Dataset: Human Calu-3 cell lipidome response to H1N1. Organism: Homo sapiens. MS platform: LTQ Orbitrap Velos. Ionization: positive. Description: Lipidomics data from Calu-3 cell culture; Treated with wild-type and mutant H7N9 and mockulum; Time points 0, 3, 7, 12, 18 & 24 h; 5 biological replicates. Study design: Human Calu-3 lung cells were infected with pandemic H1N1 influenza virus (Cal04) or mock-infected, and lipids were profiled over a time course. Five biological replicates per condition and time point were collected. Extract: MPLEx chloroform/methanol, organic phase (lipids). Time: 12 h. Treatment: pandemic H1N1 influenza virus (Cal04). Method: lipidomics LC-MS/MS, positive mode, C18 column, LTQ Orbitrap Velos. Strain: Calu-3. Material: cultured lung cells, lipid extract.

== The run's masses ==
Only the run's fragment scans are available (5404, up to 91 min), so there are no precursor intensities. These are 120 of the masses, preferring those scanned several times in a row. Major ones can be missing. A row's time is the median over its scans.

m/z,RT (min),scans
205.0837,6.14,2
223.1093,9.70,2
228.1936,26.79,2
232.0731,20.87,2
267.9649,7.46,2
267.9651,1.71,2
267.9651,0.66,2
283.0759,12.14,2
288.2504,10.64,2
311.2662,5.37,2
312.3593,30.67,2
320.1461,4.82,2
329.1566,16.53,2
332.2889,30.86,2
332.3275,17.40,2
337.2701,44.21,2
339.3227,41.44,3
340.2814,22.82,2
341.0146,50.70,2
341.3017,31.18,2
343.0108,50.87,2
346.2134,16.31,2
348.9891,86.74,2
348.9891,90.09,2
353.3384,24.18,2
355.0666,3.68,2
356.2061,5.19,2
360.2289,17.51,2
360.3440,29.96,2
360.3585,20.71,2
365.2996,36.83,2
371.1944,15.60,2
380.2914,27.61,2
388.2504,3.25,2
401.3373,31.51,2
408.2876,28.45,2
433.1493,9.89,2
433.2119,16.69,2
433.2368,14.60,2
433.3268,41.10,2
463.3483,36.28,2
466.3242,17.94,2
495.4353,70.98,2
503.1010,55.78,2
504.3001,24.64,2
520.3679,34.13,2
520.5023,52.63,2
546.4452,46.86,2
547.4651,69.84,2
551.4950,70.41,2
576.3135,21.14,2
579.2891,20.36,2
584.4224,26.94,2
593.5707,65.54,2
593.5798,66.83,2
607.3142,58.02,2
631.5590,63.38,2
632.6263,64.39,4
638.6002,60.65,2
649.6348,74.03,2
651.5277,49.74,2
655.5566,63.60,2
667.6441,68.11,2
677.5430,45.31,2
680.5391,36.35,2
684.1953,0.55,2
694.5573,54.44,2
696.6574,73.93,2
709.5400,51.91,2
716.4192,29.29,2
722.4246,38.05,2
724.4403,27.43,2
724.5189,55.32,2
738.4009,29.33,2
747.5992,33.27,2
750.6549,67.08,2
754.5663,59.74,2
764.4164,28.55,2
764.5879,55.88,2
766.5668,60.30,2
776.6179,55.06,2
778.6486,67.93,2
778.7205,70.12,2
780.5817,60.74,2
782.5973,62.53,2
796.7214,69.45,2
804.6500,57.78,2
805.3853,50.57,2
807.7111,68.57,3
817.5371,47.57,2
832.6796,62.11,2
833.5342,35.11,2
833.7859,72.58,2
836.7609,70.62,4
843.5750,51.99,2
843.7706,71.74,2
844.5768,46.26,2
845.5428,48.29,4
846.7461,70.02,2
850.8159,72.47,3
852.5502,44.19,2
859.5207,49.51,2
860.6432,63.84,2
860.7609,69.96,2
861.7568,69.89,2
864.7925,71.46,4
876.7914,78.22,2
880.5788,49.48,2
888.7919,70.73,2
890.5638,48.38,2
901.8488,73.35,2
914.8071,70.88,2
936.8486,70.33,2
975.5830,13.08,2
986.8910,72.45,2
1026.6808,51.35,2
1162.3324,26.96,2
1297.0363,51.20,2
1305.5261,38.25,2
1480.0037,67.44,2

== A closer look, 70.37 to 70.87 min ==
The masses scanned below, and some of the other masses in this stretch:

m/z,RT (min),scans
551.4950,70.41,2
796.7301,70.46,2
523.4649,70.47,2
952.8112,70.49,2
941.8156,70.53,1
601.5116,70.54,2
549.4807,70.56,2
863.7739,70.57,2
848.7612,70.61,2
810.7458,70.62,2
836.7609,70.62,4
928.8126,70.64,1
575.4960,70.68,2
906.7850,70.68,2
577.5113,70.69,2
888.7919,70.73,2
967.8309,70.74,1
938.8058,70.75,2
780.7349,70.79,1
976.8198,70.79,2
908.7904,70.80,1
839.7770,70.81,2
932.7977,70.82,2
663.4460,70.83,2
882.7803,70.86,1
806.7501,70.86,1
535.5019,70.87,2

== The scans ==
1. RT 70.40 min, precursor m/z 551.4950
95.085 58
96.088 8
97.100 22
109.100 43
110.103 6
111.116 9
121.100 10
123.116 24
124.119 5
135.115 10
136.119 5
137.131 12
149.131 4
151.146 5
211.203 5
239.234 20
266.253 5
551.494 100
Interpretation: Small ions: 151.146 C11H19+, 149.131 C11H17+, 137.131 C10H17+, 135.115 C10H15+, 123.116 C9H15+, 121.100 C9H13+, 111.116 C8H15+, 109.100 C8H13+, 97.100 C7H13+, 95.085 C7H11+. No confident formula. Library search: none.

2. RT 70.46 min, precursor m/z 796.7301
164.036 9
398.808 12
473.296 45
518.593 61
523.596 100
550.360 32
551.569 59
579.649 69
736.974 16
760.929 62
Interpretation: The ion is C49H98NO6+. A better scan would help confirm this.

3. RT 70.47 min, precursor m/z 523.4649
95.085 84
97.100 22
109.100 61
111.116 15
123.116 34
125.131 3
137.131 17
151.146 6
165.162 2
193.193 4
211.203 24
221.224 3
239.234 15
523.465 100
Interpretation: Ion formula probably C33H63O4+.
Peaks:
  95.085 C7H11+
  97.100 C7H13+
  109.100 C8H13+
  111.116 C8H15+
  123.116 C9H15+
  137.131 C10H17+
  151.146 C11H19+
  193.193 C14H25+
  211.203 C14H27O+
  239.234 C16H31O+
  523.465 C33H63O4+ precursor

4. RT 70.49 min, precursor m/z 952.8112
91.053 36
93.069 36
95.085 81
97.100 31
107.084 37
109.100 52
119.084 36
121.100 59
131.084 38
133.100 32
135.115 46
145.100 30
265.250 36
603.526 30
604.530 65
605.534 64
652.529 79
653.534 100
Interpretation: Ion formula probably C61H108NO6+. The selected precursor is its M+2 isotope peak. (p = 0.75)

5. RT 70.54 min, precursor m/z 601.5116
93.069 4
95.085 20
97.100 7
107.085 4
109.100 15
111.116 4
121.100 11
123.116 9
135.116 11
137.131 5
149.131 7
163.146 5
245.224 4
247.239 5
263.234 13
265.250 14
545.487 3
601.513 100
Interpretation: Likely formula C39H70O5 ([M+H-H2O]+, ion C39H69O4+). (p = 0.85).
Peaks:
  93.069 C7H9+
  95.085 C7H11+
  97.100 C7H13+
  107.085 C8H11+
  109.100 C8H13+
  111.116 C8H15+
  121.100 C9H13+
  123.116 C9H15+
  135.116 C10H15+
  137.131 C10H17+
  149.131 C11H17+
  163.146 C12H19+
  245.224 C18H29+
  247.239 C18H31+
  263.234 C18H31O+
  265.250 C18H33O+
  545.487 C36H65O3+ (loss of C3H4O)
  601.513 C39H69O4+ precursor

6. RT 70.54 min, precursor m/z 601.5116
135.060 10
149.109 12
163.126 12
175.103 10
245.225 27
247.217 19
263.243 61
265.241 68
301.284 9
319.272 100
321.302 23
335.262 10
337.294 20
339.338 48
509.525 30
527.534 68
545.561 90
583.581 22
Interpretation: Ion formula probably C39H69O4+. A better scan would help confirm this. Much of the strong signal is not assigned to this ion.

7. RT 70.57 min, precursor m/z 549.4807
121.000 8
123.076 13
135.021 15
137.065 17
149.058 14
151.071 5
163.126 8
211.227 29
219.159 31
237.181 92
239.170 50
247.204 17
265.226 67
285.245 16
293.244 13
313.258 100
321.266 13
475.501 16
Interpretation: The ion is C35H65O4+. A better scan would help confirm this. Much of the strong signal is not assigned to this ion.

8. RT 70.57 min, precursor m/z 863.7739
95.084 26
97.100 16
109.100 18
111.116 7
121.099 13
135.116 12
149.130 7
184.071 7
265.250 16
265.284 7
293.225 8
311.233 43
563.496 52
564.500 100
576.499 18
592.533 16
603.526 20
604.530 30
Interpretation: Small ions: 135.116 C10H15+, 111.116 C8H15+, 109.100 C8H13+, 97.100 C7H13+, 95.084 C7H11+. No confident formula. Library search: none.

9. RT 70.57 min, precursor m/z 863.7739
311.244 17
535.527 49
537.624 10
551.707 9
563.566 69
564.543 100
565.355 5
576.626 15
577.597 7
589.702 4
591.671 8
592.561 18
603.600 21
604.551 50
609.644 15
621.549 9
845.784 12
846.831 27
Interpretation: Ion formula probably C53H103N2O6+. This ion alone may not settle the call.

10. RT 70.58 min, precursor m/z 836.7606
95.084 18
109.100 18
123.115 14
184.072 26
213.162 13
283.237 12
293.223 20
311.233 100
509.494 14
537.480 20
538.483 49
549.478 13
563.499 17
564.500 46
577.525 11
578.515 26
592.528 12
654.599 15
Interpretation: Likely formula C52H98O6 ([M+NH4]+, ion C52H102NO6+). A better scan would help confirm this. (p = 0.86).
Peaks:
  95.084 C7H11+
  109.100 C8H13+
  123.115 C9H15+
  213.162 C16H21+
  293.223 C22H29+
  311.233 C22H31O+
  563.499 C36H67O4+

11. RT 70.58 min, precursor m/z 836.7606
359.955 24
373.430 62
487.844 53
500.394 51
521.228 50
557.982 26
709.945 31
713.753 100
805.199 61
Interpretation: Ion formula probably C52H102NO6+. A better scan would help confirm this.

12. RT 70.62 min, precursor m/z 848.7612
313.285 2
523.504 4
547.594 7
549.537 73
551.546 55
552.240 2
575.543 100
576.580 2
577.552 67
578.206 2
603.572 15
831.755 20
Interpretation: The ion is C53H102NO6+. A better scan would help confirm this.

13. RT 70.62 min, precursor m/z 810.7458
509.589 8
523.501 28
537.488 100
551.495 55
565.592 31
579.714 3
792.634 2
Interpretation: The ion is C50H100NO6+.

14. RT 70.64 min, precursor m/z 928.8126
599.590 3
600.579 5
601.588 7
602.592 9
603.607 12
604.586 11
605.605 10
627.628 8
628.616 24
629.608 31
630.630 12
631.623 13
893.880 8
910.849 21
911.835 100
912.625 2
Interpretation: Ion formula probably C59H108NO6+. The selected precursor is its M+2 isotope peak.

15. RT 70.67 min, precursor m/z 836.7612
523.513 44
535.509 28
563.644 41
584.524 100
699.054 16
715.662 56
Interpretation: The ion is C52H102NO6+. A better scan would help confirm this.

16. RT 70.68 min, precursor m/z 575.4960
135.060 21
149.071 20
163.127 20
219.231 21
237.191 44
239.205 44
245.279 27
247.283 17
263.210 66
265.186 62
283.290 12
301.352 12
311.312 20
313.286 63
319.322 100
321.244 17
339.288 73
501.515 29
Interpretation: The ion is C37H67O4+. A better scan would help confirm this.

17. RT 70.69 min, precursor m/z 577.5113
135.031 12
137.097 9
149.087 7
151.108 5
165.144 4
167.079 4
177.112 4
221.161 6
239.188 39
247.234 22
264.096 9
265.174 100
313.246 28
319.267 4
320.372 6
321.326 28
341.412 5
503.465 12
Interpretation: The ion is C37H69O4+. A better scan would help confirm this.

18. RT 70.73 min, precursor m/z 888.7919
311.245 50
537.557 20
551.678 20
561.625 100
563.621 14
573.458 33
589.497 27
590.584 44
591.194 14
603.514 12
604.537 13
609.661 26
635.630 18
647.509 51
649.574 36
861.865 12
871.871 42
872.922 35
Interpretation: Ion formula probably C56H106NO6+.

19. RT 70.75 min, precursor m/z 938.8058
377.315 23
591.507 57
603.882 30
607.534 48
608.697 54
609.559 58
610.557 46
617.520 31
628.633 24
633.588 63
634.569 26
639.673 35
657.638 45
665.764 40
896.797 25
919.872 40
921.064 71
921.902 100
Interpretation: The ion is C60H108NO6+. A better scan would help confirm this.

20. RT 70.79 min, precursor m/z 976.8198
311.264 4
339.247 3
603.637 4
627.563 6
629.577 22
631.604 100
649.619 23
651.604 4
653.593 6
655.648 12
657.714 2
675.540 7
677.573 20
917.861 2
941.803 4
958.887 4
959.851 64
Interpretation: The ion is C63H110NO6+. A better scan would help confirm this.

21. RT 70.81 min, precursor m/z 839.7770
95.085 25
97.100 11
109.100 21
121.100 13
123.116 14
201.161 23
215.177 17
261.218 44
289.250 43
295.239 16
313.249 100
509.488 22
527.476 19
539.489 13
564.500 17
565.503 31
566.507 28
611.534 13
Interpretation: Small ions: 123.116 C9H15+, 121.100 C9H13+, 109.100 C8H13+, 97.100 C7H13+, 95.085 C7H11+. No confident formula. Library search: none.

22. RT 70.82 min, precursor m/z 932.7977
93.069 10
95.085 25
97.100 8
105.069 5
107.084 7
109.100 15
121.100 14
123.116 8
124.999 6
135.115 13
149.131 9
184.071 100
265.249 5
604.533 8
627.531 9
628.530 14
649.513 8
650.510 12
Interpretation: Small ions: 149.131 C11H17+, 135.115 C10H15+, 123.116 C9H15+, 121.100 C9H13+, 109.100 C8H13+, 107.084 C8H11+, 97.100 C7H13+, 95.085 C7H11+, 93.069 C7H9+. No confident formula. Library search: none.

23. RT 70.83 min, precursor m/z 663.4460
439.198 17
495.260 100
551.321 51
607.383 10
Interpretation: [M+H]+ of C42H63O4P, probably Tris(2,4-di-tert-butylphenyl)phosphate, CC(C)(C)c1ccc(OP(=O)(Oc2ccc(C(C)(C)C)cc2C(C)(C)C)Oc2ccc(C(C)(C)C)cc2C(C)(C)C)c(C(C)(C)C)c1. (p = 0.80). Class: Organic phosphoric acids and derivatives.
Peaks:
  439.198 C26H32O4P+
  495.260 C30H40O4P+
  551.321 C34H48O4P+
  607.383 C38H56O4P+ (loss of C4H8)
Possible structures for C42H63O4P [M+H]+ (probability):
  Tris(2,4-di-tert-butylphenyl)phosphate, CC(C)(C)c1ccc(OP(=O)(Oc2ccc(C(C)(C)C)cc2C(C)(C)C)Oc2ccc(C(C)(C)C)cc2C(C)(C)C)c(C(C)(C)C)c1, p=0.80
  tris(3,5-ditert-butylphenyl) phosphate, CC(C)(C)c1cc(OP(=O)(Oc2cc(C(C)(C)C)cc(C(C)(C)C)c2)Oc2cc(C(C)(C)C)cc(C(C)(C)C)c2)cc(C(C)(C)C)c1, p=0.04
  something else, p=0.16

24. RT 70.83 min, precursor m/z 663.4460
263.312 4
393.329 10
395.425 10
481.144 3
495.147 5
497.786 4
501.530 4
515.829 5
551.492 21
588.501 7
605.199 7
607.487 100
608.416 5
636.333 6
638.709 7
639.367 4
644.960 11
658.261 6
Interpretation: The ion is C42H64O4P+. A better scan would help confirm this.

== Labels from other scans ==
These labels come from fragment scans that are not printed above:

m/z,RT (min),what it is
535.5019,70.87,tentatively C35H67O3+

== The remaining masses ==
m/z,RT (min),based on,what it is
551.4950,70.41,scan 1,unknown
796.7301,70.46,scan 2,probably C49H98NO6+
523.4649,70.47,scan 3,tentatively C33H63O4+
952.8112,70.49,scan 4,perhaps an isotope peak of C61H108NO6+
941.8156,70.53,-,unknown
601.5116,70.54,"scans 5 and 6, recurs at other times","probably C39H70O5 [M+H-H2O]+ (perhaps background, or a peak's tail)"
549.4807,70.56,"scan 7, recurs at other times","probably C35H65O4+ (the spectrum may be mixed) (perhaps background, or a peak's tail)"
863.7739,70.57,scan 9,tentatively C53H103N2O6+
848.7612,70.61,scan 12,probably C53H102NO6+
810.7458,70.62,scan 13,probably C50H100NO6+
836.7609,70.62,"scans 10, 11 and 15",probably C52H98O6 [M+NH4]+
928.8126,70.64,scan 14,perhaps an isotope peak of C59H108NO6+
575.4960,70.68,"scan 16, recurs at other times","probably C37H67O4+ (perhaps background, or a peak's tail)"
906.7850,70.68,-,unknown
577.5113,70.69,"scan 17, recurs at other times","probably C37H69O4+ (perhaps background, or a peak's tail)"
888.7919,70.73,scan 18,tentatively C56H106NO6+
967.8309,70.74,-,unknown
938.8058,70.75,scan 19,probably C60H108NO6+
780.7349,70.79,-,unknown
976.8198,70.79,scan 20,probably C63H110NO6+
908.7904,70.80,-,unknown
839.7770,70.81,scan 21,unknown
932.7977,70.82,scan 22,unknown
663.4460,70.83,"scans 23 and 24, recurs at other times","likely Tris(2,4-di-tert-butylphenyl)phosphate, C42H63O4P [M+H]+, usually a lab contaminant (perhaps background, or a peak's tail)"
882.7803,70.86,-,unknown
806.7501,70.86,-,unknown